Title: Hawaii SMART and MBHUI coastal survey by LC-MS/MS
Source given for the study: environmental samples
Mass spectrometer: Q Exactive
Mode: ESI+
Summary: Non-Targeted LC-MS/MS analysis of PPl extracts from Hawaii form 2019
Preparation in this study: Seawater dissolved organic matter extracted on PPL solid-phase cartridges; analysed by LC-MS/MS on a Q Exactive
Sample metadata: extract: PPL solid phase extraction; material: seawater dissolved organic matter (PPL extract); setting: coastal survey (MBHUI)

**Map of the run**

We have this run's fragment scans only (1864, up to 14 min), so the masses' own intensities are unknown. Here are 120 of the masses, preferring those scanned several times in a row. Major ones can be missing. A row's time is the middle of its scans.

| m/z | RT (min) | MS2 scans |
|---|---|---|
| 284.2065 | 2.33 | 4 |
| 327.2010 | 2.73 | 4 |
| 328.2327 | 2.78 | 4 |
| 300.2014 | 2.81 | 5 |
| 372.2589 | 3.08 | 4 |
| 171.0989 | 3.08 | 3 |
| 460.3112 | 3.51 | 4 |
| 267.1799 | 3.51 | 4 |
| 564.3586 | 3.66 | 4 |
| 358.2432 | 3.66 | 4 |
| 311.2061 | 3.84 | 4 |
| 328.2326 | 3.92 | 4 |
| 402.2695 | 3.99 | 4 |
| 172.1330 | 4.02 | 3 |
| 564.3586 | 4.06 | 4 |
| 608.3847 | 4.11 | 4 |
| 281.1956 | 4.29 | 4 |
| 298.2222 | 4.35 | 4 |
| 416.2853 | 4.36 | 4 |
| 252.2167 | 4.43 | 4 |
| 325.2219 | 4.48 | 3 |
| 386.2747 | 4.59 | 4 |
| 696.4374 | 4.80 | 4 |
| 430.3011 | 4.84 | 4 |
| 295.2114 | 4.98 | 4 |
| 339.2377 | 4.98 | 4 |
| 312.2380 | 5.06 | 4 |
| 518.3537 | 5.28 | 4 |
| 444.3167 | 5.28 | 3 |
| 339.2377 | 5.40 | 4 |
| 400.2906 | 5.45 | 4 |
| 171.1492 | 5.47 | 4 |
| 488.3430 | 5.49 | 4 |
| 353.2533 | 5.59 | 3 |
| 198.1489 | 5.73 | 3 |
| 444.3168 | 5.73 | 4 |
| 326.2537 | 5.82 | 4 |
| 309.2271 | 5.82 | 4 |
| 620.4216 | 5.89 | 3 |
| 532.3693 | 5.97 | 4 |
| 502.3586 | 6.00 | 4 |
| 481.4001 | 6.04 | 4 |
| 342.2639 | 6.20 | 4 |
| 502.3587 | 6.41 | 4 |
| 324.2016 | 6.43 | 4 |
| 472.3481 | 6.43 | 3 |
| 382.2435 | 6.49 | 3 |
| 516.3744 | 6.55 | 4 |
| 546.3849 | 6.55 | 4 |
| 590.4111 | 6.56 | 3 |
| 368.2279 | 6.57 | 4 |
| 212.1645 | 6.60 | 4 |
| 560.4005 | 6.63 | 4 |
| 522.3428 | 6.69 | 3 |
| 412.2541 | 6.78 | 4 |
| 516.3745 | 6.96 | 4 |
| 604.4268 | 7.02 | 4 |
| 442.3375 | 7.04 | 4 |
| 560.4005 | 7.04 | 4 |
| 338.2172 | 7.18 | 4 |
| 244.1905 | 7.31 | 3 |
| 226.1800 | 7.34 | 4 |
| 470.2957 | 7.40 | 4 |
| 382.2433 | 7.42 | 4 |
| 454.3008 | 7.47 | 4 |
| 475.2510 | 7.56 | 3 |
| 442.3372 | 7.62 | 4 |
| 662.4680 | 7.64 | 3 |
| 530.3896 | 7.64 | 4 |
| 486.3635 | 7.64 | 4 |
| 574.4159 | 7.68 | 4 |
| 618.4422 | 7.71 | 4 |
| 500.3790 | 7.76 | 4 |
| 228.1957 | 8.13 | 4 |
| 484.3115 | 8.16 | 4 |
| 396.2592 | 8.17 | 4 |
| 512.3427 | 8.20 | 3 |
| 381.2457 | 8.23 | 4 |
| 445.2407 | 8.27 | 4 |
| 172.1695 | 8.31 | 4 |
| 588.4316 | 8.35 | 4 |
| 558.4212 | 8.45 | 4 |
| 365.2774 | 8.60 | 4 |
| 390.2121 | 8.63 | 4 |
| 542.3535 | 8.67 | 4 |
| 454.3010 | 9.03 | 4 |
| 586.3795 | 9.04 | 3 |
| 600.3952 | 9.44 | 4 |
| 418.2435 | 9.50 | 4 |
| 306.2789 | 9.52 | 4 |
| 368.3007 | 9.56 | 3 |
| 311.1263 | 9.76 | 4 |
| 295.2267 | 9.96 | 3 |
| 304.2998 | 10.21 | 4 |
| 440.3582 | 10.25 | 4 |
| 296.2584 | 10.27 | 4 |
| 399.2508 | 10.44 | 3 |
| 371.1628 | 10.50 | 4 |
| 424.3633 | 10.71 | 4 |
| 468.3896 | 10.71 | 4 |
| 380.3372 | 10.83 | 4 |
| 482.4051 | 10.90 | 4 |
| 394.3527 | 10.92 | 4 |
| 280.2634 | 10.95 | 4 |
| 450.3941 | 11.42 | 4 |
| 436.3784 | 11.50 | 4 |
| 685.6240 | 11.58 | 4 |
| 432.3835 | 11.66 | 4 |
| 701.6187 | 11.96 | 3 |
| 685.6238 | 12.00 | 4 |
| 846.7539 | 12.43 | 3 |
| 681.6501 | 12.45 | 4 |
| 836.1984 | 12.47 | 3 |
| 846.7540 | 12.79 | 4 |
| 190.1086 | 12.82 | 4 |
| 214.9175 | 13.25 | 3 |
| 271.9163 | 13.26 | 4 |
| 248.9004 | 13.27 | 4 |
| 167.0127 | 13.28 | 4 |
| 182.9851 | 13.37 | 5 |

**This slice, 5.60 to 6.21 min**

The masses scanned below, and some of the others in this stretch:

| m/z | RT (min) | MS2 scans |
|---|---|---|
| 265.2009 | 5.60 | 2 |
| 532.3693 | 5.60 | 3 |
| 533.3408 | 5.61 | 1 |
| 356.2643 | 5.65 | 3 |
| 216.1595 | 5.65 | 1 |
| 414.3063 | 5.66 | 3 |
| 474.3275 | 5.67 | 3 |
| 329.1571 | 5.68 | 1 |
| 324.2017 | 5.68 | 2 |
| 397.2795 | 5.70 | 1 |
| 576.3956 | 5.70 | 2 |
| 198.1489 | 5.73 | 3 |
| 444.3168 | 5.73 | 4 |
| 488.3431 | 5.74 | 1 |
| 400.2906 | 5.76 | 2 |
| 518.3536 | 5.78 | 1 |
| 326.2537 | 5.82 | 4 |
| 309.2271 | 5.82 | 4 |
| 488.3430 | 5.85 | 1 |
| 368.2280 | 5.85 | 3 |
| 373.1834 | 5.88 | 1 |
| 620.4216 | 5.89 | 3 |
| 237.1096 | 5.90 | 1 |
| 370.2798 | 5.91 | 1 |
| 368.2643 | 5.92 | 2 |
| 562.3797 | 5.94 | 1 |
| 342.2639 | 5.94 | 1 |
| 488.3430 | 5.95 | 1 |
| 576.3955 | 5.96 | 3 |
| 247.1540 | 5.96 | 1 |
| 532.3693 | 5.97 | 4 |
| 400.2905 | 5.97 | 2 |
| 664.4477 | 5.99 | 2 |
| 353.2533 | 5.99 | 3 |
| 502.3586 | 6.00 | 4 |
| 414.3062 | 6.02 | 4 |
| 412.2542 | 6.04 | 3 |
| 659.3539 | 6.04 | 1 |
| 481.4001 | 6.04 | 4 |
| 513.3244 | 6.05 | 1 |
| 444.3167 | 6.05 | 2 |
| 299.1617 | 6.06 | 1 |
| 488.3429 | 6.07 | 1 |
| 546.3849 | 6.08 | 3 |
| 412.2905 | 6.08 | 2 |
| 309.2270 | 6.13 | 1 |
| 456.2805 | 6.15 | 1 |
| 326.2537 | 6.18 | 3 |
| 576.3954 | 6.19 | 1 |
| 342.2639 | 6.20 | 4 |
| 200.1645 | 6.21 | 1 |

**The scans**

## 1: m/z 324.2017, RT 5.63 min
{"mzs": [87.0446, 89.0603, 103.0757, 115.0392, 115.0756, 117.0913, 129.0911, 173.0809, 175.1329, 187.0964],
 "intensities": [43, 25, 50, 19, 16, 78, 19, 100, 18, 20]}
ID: Ion C14H30NO7+, likely [M+NH4]+ of C14H26O7; structure open.
Assigned peaks: 175.1329 C9H19O3+ | 173.0809 C8H13O4+ | 129.0911 C7H13O2+ | 117.0913 C6H13O2+ | 115.0756 C6H11O2+ | 115.0392 C5H7O3+ | 103.0757 C5H11O2+ | 89.0603 C4H9O2+ | 87.0446 C4H7O2+

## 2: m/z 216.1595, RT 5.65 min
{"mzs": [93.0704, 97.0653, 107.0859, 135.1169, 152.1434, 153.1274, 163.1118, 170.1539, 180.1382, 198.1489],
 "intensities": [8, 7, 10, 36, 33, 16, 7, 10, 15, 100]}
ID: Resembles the [M+H]+ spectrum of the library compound (CCCC(C)CC(CN)CC(=O)O, m/z 188.1645); the precursor differs by +CO. Likely C11H21NO3, observed as [M+H]+. The scaffold is a hypothesis.
Assigned peaks: 198.1489 C11H20NO2+ (H2O lost) | 180.1382 C11H18NO+ (2 H2O lost) | 170.1539 C10H20NO+ (CH2O2 lost) | 163.1118 C11H15O+ (2 H2O + NH3 lost) | 153.1274 C10H17O+ (CH5NO2 lost) | 152.1434 C10H18N+ (CH2O2 + H2O lost) | 135.1169 C10H15+ | 107.0859 C8H11+ | 97.0653 C6H9O+ | 93.0704 C7H9+

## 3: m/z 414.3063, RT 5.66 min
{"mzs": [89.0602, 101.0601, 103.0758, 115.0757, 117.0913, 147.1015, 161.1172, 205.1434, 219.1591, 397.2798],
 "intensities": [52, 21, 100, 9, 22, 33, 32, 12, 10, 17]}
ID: Ion C19H44NO8+, likely [M+NH4]+ of C19H40O8; structure open. Class: Organooxygen compounds.
Assigned peaks: 397.2798 C19H41O8+ (NH3 lost) | 219.1591 C11H23O4+ | 205.1434 C10H21O4+ | 161.1172 C8H17O3+ | 147.1015 C7H15O3+ | 117.0913 C6H13O2+ | 115.0757 C6H11O2+ | 103.0758 C5H11O2+ | 101.0601 C5H9O2+ | 89.0602 C4H9O2+

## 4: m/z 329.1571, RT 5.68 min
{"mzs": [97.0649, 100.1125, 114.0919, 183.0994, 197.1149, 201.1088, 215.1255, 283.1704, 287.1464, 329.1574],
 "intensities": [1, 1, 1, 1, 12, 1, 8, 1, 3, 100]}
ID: Comes out with scan 1, and together they fit one molecule, C14H26O7, as [M+NH4]+ there and [M+Na]+ here. The ion is then C14H26NaO7+.
Assigned peaks: 329.1574 C14H26NaO7+ (precursor) | 215.1255 C9H20NaO4+ | 197.1149 C9H18NaO3+ | 183.0994 C8H16NaO3+ | 97.0649 C6H9O+

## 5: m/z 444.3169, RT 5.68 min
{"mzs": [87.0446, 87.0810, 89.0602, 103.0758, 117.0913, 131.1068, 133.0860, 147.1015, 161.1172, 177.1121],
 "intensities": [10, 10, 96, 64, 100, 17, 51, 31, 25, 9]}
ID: Ion C20H46NO9+, likely [M+NH4]+ of C20H42O9; structure open. Class: Organooxygen compounds.
Assigned peaks: 177.1121 C8H17O4+ | 161.1172 C8H17O3+ | 147.1015 C7H15O3+ | 133.0860 C6H13O3+ | 131.1068 C7H15O2+ | 117.0913 C6H13O2+ | 103.0758 C5H11O2+ | 89.0602 C4H9O2+ | 87.0810 C5H11O+ | 87.0446 C4H7O2+

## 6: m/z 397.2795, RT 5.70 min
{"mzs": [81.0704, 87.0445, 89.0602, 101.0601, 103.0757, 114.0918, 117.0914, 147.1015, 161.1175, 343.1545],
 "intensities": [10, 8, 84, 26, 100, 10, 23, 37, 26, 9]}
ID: Ion C19H41O8+, likely [M+H]+ of C19H40O8; structure open. Class: Organooxygen compounds.
Assigned peaks: 161.1175 C8H17O3+ | 147.1015 C7H15O3+ | 117.0914 C6H13O2+ | 103.0757 C5H11O2+ | 101.0601 C5H9O2+ | 89.0602 C4H9O2+ | 87.0445 C4H7O2+ | 81.0704 C6H9+

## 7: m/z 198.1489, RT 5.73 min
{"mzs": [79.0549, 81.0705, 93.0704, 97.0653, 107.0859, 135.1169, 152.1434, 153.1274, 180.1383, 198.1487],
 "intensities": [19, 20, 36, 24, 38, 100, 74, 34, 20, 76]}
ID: Appears at about the same time as scan 2, and together they fit one molecule, C11H21NO3, as [M+H]+ there and [M+H-H2O]+ here. So this ion is probably C11H20NO2+.
Assigned peaks: 198.1487 C11H20NO2+ (precursor) | 180.1383 C11H18NO+ (H2O lost) | 153.1274 C10H17O+ (CH3NO lost) | 152.1434 C10H18N+ (CH2O2 lost) | 135.1169 C10H15+ (CH5NO2 lost) | 107.0859 C8H11+ (C3H9NO2 lost) | 97.0653 C6H9O+ | 93.0704 C7H9+ | 81.0705 C6H9+ | 79.0549 C6H7+

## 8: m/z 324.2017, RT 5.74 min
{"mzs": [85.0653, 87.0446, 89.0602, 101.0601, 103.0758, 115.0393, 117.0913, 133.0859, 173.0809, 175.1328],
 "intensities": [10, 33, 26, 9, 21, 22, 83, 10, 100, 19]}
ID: Ion C14H30NO7+, likely [M+NH4]+ of C14H26O7; structure open.
Assigned peaks: 175.1328 C9H19O3+ | 173.0809 C8H13O4+ | 133.0859 C6H13O3+ | 117.0913 C6H13O2+ | 115.0393 C5H7O3+ | 103.0758 C5H11O2+ | 101.0601 C5H9O2+ | 89.0602 C4H9O2+ | 87.0446 C4H7O2+ | 85.0653 C5H9O+

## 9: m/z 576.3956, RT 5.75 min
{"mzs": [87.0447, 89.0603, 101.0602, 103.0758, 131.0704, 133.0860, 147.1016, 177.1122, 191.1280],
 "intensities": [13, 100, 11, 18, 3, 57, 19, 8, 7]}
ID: Ion C26H58NO12+, likely [M+NH4]+ of C26H54O12; structure open. Class: Organooxygen compounds.
Assigned peaks: 191.1280 C9H19O4+ | 177.1122 C8H17O4+ | 147.1016 C7H15O3+ | 133.0860 C6H13O3+ | 103.0758 C5H11O2+ | 101.0602 C5H9O2+ | 89.0603 C4H9O2+ | 87.0447 C4H7O2+
Possible structures for C26H54O12 [M+NH4]+ (probability): COCCOCCOCCOCCOCCOCCOCCOCCOCCOCCOCCOC(C)C 0.07 | CCCOCCOCCOCCOCCOCCOCCOCCOCCOCCOCCOCCOC 0.07 | other 0.86

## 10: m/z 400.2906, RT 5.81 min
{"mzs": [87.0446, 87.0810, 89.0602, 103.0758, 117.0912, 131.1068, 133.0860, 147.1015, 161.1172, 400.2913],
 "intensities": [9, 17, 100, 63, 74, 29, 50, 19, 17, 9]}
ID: Ion C18H42NO8+, likely [M+NH4]+ of C18H38O8; structure open. Class: Organooxygen compounds.
Assigned peaks: 400.2913 C18H42NO8+ (precursor) | 161.1172 C8H17O3+ | 147.1015 C7H15O3+ | 133.0860 C6H13O3+ | 131.1068 C7H15O2+ | 117.0912 C6H13O2+ | 103.0758 C5H11O2+ | 89.0602 C4H9O2+ | 87.0810 C5H11O+ | 87.0446 C4H7O2+

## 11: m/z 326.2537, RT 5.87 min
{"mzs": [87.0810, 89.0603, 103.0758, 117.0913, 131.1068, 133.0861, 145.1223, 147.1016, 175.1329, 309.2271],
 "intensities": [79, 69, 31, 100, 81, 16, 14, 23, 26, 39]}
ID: Ion C15H36NO6+, likely [M+NH4]+ of C15H32O6; structure open. Class: Organooxygen compounds.
Assigned peaks: 309.2271 C15H33O6+ (NH3 lost) | 175.1329 C9H19O3+ | 147.1016 C7H15O3+ | 145.1223 C8H17O2+ | 133.0861 C6H13O3+ | 131.1068 C7H15O2+ | 117.0913 C6H13O2+ | 103.0758 C5H11O2+ | 89.0603 C4H9O2+ | 87.0810 C5H11O+

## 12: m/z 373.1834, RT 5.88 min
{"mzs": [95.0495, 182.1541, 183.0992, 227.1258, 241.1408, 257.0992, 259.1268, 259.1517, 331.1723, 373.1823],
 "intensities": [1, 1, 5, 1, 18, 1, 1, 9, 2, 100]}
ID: Tentative composition C16H30NaO8+.
Assigned peaks: 373.1823 C16H30NaO8+ (precursor) | 259.1517 C11H24NaO5+ | 241.1408 C11H22NaO4+ | 227.1258 C10H20NaO4+ | 183.0992 C8H16NaO3+ | 95.0495 C6H7O+

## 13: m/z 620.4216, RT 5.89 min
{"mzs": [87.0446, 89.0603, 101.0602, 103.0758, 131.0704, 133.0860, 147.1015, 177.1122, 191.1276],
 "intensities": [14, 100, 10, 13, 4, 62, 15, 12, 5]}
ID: Ion C28H62NO13+, likely [M+NH4]+ of C28H58O13; structure open. Class: Organooxygen compounds.
Assigned peaks: 191.1276 C9H19O4+ | 177.1122 C8H17O4+ | 147.1015 C7H15O3+ | 133.0860 C6H13O3+ | 103.0758 C5H11O2+ | 101.0602 C5H9O2+ | 89.0603 C4H9O2+ | 87.0446 C4H7O2+

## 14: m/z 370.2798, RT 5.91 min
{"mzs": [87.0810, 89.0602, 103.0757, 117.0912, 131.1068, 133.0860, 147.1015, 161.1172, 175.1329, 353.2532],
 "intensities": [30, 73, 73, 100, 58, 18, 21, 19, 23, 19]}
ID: Ion C17H40NO7+, likely [M+NH4]+ of C17H36O7; structure open. Class: Organooxygen compounds.
Assigned peaks: 175.1329 C9H19O3+ | 161.1172 C8H17O3+ | 147.1015 C7H15O3+ | 133.0860 C6H13O3+ | 131.1068 C7H15O2+ | 117.0912 C6H13O2+ | 103.0757 C5H11O2+ | 89.0602 C4H9O2+ | 87.0810 C5H11O+
Possible structures for C17H36O7 [M+NH4]+ (probability): CCCOCCOCCOCCOCCOCCOCCOCC 0.28 | other 0.72

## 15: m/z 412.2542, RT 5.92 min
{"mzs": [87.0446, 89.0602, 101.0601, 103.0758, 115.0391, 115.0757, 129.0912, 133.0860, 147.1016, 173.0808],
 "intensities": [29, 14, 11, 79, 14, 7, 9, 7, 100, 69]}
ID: Tentative formulas, best first: C18H38NO9+, score 0.74. If right, neutral C18H34O9, [M+NH4]+. If C18H38NO9+: assigned product ions: 173.0808 C8H13O4+, 147.1016 C7H15O3+, 133.0860 C6H13O3+, 129.0912 C7H13O2+, 115.0757 C6H11O2+, 115.0391 C5H7O3+, 103.0758 C5H11O2+, 101.0601 C5H9O2+, 89.0602 C4H9O2+, 87.0446 C4H7O2+. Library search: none.

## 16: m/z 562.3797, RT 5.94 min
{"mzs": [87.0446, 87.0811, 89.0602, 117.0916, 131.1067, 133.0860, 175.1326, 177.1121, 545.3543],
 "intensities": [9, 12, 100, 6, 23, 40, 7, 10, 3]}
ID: Ion C25H56NO12+, likely [M+NH4]+ of C25H52O12; structure open. Class: Organooxygen compounds.
Assigned peaks: 177.1121 C8H17O4+ | 175.1326 C9H19O3+ | 133.0860 C6H13O3+ | 131.1067 C7H15O2+ | 117.0916 C6H13O2+ | 89.0602 C4H9O2+ | 87.0811 C5H11O+ | 87.0446 C4H7O2+
Possible structures for C25H52O12 [M+NH4]+ (probability): CCCOCCOCCOCCOCCOCCOCCOCCOCCOCCOCCOCCO 0.43 | CC(C)OCCOCCOCCOCCOCCOCCOCCOCCOCCOCCOCCO 0.24 | other 0.33

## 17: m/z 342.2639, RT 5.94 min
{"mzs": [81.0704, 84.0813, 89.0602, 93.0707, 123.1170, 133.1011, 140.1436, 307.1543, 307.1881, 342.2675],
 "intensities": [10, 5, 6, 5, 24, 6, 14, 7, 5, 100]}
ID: Tentative formulas, best first: C19H36NO4+, score 0.81. If C19H36NO4+: assigned ions: 140.1436 C9H18N+, 133.1011 C10H13+, 123.1170 C9H15+, 93.0707 C7H9+, 84.0813 C5H10N+, 81.0704 C6H9+. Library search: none.

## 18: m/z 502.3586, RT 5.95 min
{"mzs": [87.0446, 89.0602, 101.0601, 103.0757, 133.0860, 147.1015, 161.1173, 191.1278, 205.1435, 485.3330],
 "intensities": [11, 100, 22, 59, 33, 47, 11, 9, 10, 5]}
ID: Ion C23H52NO10+, likely [M+NH4]+ of C23H48O10; structure open. Class: Organooxygen compounds.
Assigned peaks: 485.3330 C23H49O10+ (NH3 lost) | 205.1435 C10H21O4+ | 191.1278 C9H19O4+ | 161.1173 C8H17O3+ | 147.1015 C7H15O3+ | 133.0860 C6H13O3+ | 103.0757 C5H11O2+ | 101.0601 C5H9O2+ | 89.0602 C4H9O2+ | 87.0446 C4H7O2+

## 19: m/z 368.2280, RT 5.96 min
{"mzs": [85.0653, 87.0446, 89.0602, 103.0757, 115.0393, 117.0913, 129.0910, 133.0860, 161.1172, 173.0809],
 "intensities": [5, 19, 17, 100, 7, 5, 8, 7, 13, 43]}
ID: Ion C16H34NO8+, likely [M+NH4]+ of C16H30O8; structure open.
Assigned peaks: 173.0809 C8H13O4+ | 161.1172 C8H17O3+ | 133.0860 C6H13O3+ | 129.0910 C7H13O2+ | 117.0913 C6H13O2+ | 115.0393 C5H7O3+ | 103.0757 C5H11O2+ | 89.0602 C4H9O2+ | 87.0446 C4H7O2+ | 85.0653 C5H9O+

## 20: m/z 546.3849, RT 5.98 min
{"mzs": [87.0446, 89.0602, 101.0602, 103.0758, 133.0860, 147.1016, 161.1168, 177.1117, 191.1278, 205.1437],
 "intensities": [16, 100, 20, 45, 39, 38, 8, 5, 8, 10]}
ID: Tentative composition C25H56NO11+. Class: Organooxygen compounds.
Assigned peaks: 205.1437 C10H21O4+ | 191.1278 C9H19O4+ | 161.1168 C8H17O3+ | 147.1016 C7H15O3+ | 133.0860 C6H13O3+ | 103.0758 C5H11O2+ | 101.0602 C5H9O2+ | 89.0602 C4H9O2+ | 87.0446 C4H7O2+
Possible structures for C25H52O11 [M+NH4]+ (probability): CCCCOCCOCCOCCOCCOCCOCCOCCOCCOCCOCCOC 0.24 | other 0.76

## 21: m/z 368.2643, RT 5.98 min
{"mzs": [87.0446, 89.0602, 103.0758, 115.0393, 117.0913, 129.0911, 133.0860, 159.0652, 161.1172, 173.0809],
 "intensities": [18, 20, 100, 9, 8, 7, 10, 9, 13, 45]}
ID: Ion C17H38NO7+, likely [M+NH4]+ of C17H34O7; structure open.
Assigned peaks: 173.0809 C8H13O4+ | 161.1172 C8H17O3+ | 159.0652 C7H11O4+ | 133.0860 C6H13O3+ | 129.0911 C7H13O2+ | 117.0913 C6H13O2+ | 115.0393 C5H7O3+ | 103.0758 C5H11O2+ | 89.0602 C4H9O2+ | 87.0446 C4H7O2+

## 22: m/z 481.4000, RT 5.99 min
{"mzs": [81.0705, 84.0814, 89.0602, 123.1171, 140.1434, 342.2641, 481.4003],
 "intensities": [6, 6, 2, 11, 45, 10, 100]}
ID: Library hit: Bis(2,2,6,6-tetramethyl-4-piperidyl)sebacate; C28H52N2O4; [M+H]+; CC1(C)CC(OC(=O)CCCCCCCCC(=O)OC2CC(C)(C)NC(C)(C)C2)CC(C)(C)N1. Belongs to Fatty Acyls.
Assigned peaks: 481.4003 C28H53N2O4+ (precursor) | 342.2641 C19H36NO4+ (piece *OC(=O)CCCCCCCCC(=O)OC1CC(C)(C)NC(C)(C)C1) | 140.1434 C9H18N+ (piece *C1CC(C)(C)NC(C)(C)C1) | 123.1171 C9H15+ | 84.0814 C5H10N+ tetrahydropyridinium (piperidine type) | 81.0705 C6H9+

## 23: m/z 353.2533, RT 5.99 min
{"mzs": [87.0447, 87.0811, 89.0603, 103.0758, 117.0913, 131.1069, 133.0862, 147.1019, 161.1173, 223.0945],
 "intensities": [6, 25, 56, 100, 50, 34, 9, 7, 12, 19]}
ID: Ion C17H37O7+, likely [M+H]+ of C17H36O7; structure open. Class: Organooxygen compounds.
Assigned peaks: 161.1173 C8H17O3+ | 147.1019 C7H15O3+ | 133.0862 C6H13O3+ | 131.1069 C7H15O2+ | 117.0913 C6H13O2+ | 103.0758 C5H11O2+ | 89.0603 C4H9O2+ | 87.0811 C5H11O+ | 87.0447 C4H7O2+
Possible structures for C17H36O7 [M+H]+ (probability): CCCOCCOCCOCCOCCOCCOCCOCC 0.15 | other 0.85

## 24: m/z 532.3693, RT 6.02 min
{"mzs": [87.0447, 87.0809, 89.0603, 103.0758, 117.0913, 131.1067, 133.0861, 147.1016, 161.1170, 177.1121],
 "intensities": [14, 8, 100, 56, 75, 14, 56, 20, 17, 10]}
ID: Ion C24H54NO11+, likely [M+NH4]+ of C24H50O11; structure open. Class: Organooxygen compounds. A better scan would help confirm this.
Assigned peaks: 177.1121 C8H17O4+ | 161.1170 C8H17O3+ | 147.1016 C7H15O3+ | 133.0861 C6H13O3+ | 131.1067 C7H15O2+ | 117.0913 C6H13O2+ | 103.0758 C5H11O2+ | 89.0603 C4H9O2+ | 87.0809 C5H11O+ | 87.0447 C4H7O2+

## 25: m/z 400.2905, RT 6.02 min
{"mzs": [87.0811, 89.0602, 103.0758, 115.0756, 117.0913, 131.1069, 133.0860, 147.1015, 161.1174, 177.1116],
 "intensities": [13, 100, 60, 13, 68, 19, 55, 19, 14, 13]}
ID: Ion C18H42NO8+, likely [M+NH4]+ of C18H38O8; structure open. Class: Organooxygen compounds.
Assigned peaks: 161.1174 C8H17O3+ | 147.1015 C7H15O3+ | 133.0860 C6H13O3+ | 131.1069 C7H15O2+ | 117.0913 C6H13O2+ | 115.0756 C6H11O2+ | 103.0758 C5H11O2+ | 89.0602 C4H9O2+ | 87.0811 C5H11O+

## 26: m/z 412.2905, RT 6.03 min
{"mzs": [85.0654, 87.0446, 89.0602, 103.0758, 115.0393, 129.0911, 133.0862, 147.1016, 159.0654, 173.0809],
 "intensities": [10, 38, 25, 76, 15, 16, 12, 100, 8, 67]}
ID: Ion C19H42NO8+, likely [M+NH4]+ of C19H38O8; structure open.
Assigned peaks: 173.0809 C8H13O4+ | 159.0654 C7H11O4+ | 147.1016 C7H15O3+ | 133.0862 C6H13O3+ | 129.0911 C7H13O2+ | 115.0393 C5H7O3+ | 103.0758 C5H11O2+ | 89.0602 C4H9O2+ | 87.0446 C4H7O2+ | 85.0654 C5H9O+

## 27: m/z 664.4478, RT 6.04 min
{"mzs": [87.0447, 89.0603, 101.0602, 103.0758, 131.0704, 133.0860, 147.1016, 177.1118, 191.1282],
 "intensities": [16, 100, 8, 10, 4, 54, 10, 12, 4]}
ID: Ion C30H66NO14+, likely [M+NH4]+ of C30H62O14; structure open. Class: Organooxygen compounds.
Assigned peaks: 191.1282 C9H19O4+ | 177.1118 C8H17O4+ | 147.1016 C7H15O3+ | 133.0860 C6H13O3+ | 131.0704 C6H11O3+ | 103.0758 C5H11O2+ | 101.0602 C5H9O2+ | 89.0603 C4H9O2+ | 87.0447 C4H7O2+

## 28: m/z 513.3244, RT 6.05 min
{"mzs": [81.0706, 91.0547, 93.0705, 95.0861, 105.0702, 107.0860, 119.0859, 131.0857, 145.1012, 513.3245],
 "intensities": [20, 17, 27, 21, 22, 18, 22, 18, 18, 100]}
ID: Tentative formulas, best first: C28H49O6S+, score 0.86. If right, neutral C28H48O6S, [M+H]+. If C28H49O6S+: fragments: 145.1012 C11H13+, 131.0857 C10H11+, 119.0859 C9H11+, 107.0860 C8H11+, 105.0702 C8H9+, 95.0861 C7H11+, 93.0705 C7H9+, 91.0547 C7H7+, 81.0706 C6H9+. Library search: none.

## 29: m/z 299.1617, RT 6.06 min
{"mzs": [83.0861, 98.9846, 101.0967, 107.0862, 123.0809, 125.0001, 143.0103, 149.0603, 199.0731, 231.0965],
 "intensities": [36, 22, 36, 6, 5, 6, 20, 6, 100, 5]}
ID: Tentatively Bis(2-butoxyethyl) hydrogen phosphate, CCCCOCCOP(=O)(O)OCCOCCCC (C12H27O6P, [M+H]+). Class: Organic phosphoric acids and derivatives.
Assigned peaks: 199.0731 C6H16O5P+ | 149.0603 C9H9O2+ | 143.0103 C2H8O5P+ | 125.0001 C2H6O4P+ | 123.0809 C8H11O+ | 107.0862 C8H11+ | 101.0967 C6H13O+ | 98.9846 H4O4P+ | 83.0861 C6H11+
Possible structures for C12H27O6P [M+H]+ (probability): Bis(2-butoxyethyl) hydrogen phosphate, CCCCOCCOP(=O)(O)OCCOCCCC 0.59 | other 0.41

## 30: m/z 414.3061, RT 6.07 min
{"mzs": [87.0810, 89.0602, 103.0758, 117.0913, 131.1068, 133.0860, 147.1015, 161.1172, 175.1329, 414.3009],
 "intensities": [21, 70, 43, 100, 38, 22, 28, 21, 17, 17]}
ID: Ion C19H44NO8+, likely [M+NH4]+ of C19H40O8; structure open. Class: Organooxygen compounds.
Assigned peaks: 175.1329 C9H19O3+ | 161.1172 C8H17O3+ | 147.1015 C7H15O3+ | 133.0860 C6H13O3+ | 131.1068 C7H15O2+ | 117.0913 C6H13O2+ | 103.0758 C5H11O2+ | 89.0602 C4H9O2+ | 87.0810 C5H11O+
Possible structures for C19H40O8 [M+NH4]+ (probability): CCCOCCOCCOCCOCCOCCOCCOCCOCC 0.23 | CCOCCOCCOCCOCCOCCOCCOCCOC(C)C 0.04 | CCCCOCCOCCOCCOCCOCCOCCOCCOC 0.04 | other 0.69

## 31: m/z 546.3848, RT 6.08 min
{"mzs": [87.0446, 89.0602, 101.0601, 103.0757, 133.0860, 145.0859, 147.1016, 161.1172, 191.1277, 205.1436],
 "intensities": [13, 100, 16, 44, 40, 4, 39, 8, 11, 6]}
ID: Tentative composition C25H56NO11+. Class: Organooxygen compounds.
Assigned peaks: 205.1436 C10H21O4+ | 191.1277 C9H19O4+ | 161.1172 C8H17O3+ | 147.1016 C7H15O3+ | 145.0859 C7H13O3+ | 133.0860 C6H13O3+ | 103.0757 C5H11O2+ | 101.0601 C5H9O2+ | 89.0602 C4H9O2+ | 87.0446 C4H7O2+
Possible structures for C25H52O11 [M+NH4]+ (probability): CCCCOCCOCCOCCOCCOCCOCCOCCOCCOCCOCCOC 0.24 | other 0.76

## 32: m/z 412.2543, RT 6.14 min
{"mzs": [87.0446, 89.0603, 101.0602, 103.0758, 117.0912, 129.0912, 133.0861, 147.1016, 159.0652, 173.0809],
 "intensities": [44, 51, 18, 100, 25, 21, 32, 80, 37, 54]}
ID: Tentative formulas, best first: C18H38NO9+, score 0.72. If right, neutral C18H34O9, [M+NH4]+. If C18H38NO9+: fragment formulas: 173.0809 C8H13O4+, 159.0652 C7H11O4+, 147.1016 C7H15O3+, 133.0861 C6H13O3+, 129.0912 C7H13O2+, 117.0912 C6H13O2+, 103.0758 C5H11O2+, 101.0602 C5H9O2+, 89.0603 C4H9O2+, 87.0446 C4H7O2+. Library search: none.

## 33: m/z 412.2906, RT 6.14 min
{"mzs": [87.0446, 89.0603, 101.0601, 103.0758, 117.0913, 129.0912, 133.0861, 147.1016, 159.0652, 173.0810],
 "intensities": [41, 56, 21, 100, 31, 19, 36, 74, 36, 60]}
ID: Ion C19H42NO8+, likely [M+NH4]+ of C19H38O8; structure open.
Assigned peaks: 173.0810 C8H13O4+ | 159.0652 C7H11O4+ | 147.1016 C7H15O3+ | 133.0861 C6H13O3+ | 129.0912 C7H13O2+ | 117.0913 C6H13O2+ | 103.0758 C5H11O2+ | 101.0601 C5H9O2+ | 89.0603 C4H9O2+ | 87.0446 C4H7O2+

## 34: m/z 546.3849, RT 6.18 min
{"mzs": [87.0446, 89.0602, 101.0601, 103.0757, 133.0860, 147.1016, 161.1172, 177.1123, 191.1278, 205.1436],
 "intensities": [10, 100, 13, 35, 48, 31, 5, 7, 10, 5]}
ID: Tentative composition C25H56NO11+. Class: Organooxygen compounds.
Assigned peaks: 205.1436 C10H21O4+ | 191.1278 C9H19O4+ | 177.1123 C8H17O4+ | 161.1172 C8H17O3+ | 147.1016 C7H15O3+ | 133.0860 C6H13O3+ | 103.0757 C5H11O2+ | 101.0601 C5H9O2+ | 89.0602 C4H9O2+ | 87.0446 C4H7O2+
Possible structures for C25H52O11 [M+NH4]+ (probability): CCCCOCCOCCOCCOCCOCCOCCOCCOCCOCCOCCOC 0.24 | other 0.76

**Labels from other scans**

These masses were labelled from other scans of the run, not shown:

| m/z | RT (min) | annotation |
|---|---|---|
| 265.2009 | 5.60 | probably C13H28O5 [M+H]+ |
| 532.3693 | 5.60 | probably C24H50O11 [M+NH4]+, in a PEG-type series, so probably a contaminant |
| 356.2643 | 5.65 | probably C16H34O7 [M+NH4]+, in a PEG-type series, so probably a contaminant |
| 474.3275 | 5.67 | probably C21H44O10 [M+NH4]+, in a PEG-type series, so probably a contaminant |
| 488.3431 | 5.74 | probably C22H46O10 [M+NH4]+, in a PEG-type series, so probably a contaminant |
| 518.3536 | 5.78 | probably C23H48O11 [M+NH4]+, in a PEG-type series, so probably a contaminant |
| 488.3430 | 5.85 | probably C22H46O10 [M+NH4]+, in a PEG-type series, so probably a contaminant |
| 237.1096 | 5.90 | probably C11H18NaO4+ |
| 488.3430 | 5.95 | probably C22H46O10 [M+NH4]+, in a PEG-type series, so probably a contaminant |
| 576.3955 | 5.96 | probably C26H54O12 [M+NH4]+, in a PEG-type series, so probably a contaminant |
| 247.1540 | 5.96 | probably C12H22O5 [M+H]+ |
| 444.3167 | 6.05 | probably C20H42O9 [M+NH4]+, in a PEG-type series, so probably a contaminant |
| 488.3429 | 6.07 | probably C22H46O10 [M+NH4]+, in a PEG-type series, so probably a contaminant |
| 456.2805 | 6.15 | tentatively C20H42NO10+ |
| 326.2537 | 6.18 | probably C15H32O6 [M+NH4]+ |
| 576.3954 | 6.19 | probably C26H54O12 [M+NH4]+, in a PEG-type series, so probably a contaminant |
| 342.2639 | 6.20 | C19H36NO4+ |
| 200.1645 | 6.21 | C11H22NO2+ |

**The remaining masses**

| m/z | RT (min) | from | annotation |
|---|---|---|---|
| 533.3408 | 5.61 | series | likely an ethoxylated polymer, one of a series 44.026 Da apart in neutral mass |
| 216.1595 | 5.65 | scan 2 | probably C11H21NO3 [M+H]+ |
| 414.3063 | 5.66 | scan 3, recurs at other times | probably C19H40O8 [M+NH4]+ (perhaps background, or a peak's tail) |
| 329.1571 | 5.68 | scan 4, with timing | probably [M+Na]+ of the molecule that gives 324.2017 (C14H26O7) |
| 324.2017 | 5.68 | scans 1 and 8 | probably C14H26O7 [M+NH4]+ |
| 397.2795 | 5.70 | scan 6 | probably C19H40O8 [M+H]+ |
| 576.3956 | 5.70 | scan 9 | probably C26H54O12 [M+NH4]+, in a PEG-type series, so probably a contaminant |
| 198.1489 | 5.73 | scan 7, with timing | probably [M+H-H2O]+ of the molecule that gives 216.1595 (C11H21NO3) |
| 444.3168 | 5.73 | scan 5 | probably C20H42O9 [M+NH4]+, in a PEG-type series, so probably a contaminant |
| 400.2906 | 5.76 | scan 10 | probably C18H38O8 [M+NH4]+, in a PEG-type series, so probably a contaminant |
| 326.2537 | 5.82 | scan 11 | probably C15H32O6 [M+NH4]+ |
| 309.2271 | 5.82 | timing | probably [M+H]+ of the molecule that gives 326.2537 (C15H32O6) |
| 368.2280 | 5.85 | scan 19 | probably C16H30O8 [M+NH4]+ |
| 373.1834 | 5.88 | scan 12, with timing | probably [M+Na]+ of the molecule that gives 368.2280 (C16H30O8) |
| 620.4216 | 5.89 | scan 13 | probably C28H58O13 [M+NH4]+, in a PEG-type series, so probably a contaminant |
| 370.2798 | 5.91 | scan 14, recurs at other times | probably C17H36O7 [M+NH4]+ (perhaps background, or a peak's tail) |
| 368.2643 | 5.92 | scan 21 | probably C17H34O7 [M+NH4]+ |
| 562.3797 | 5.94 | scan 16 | probably C25H52O12 [M+NH4]+, in a PEG-type series, so probably a contaminant |
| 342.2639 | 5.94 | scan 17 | not assigned |
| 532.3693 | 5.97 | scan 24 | probably C24H50O11 [M+NH4]+, in a PEG-type series, so probably a contaminant |
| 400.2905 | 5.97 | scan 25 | probably C18H38O8 [M+NH4]+, in a PEG-type series, so probably a contaminant |
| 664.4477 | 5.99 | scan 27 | probably C30H62O14 [M+NH4]+, in a PEG-type series, so probably a contaminant |
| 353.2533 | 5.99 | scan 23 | probably C17H36O7 [M+H]+ |
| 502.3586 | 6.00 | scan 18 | probably C23H48O10 [M+NH4]+, in a PEG-type series, so probably a contaminant |
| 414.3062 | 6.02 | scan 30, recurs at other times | probably C19H40O8 [M+NH4]+ (perhaps background, or a peak's tail) |
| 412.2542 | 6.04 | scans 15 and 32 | not assigned |
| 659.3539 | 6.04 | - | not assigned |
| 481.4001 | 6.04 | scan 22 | putatively Bis(2,2,6,6-tetramethyl-4-piperidyl)sebacate, C28H52N2O4 [M+H]+, usually a lab contaminant |
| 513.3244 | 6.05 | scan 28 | not assigned |
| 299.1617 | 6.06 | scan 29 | tentatively Bis(2-butoxyethyl) hydrogen phosphate, C12H27O6P [M+H]+, usually a lab contaminant |
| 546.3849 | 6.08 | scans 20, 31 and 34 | tentatively C25H56NO11+, in a PEG-type series, so probably a contaminant |
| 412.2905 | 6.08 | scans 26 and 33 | probably C19H38O8 [M+NH4]+ |
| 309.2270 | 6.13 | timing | probably [M+H]+ of the molecule that gives 326.2537 (C15H32O6) |

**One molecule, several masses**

- At 5.65 min, 2 masses probably come from one molecule, C11H21NO3: 216.1595 [M+H]+ and 198.1489 [M+H-H2O]+.
- At 5.68 min, 2 masses probably come from one molecule, C14H26O7: 324.2017 [M+NH4]+ and 329.1571 [M+Na]+.
- At 5.82 min, 2 masses probably come from one molecule, C15H32O6: 326.2537 [M+NH4]+ and 309.2271 [M+H]+.
- At 5.85 min, 2 masses probably come from one molecule, C16H30O8: 368.2280 [M+NH4]+ and 373.1834 [M+Na]+.
- At 6.18 min, 2 masses probably come from one molecule, C15H32O6: 326.2537 [M+NH4]+ and 309.2270 [M+H]+.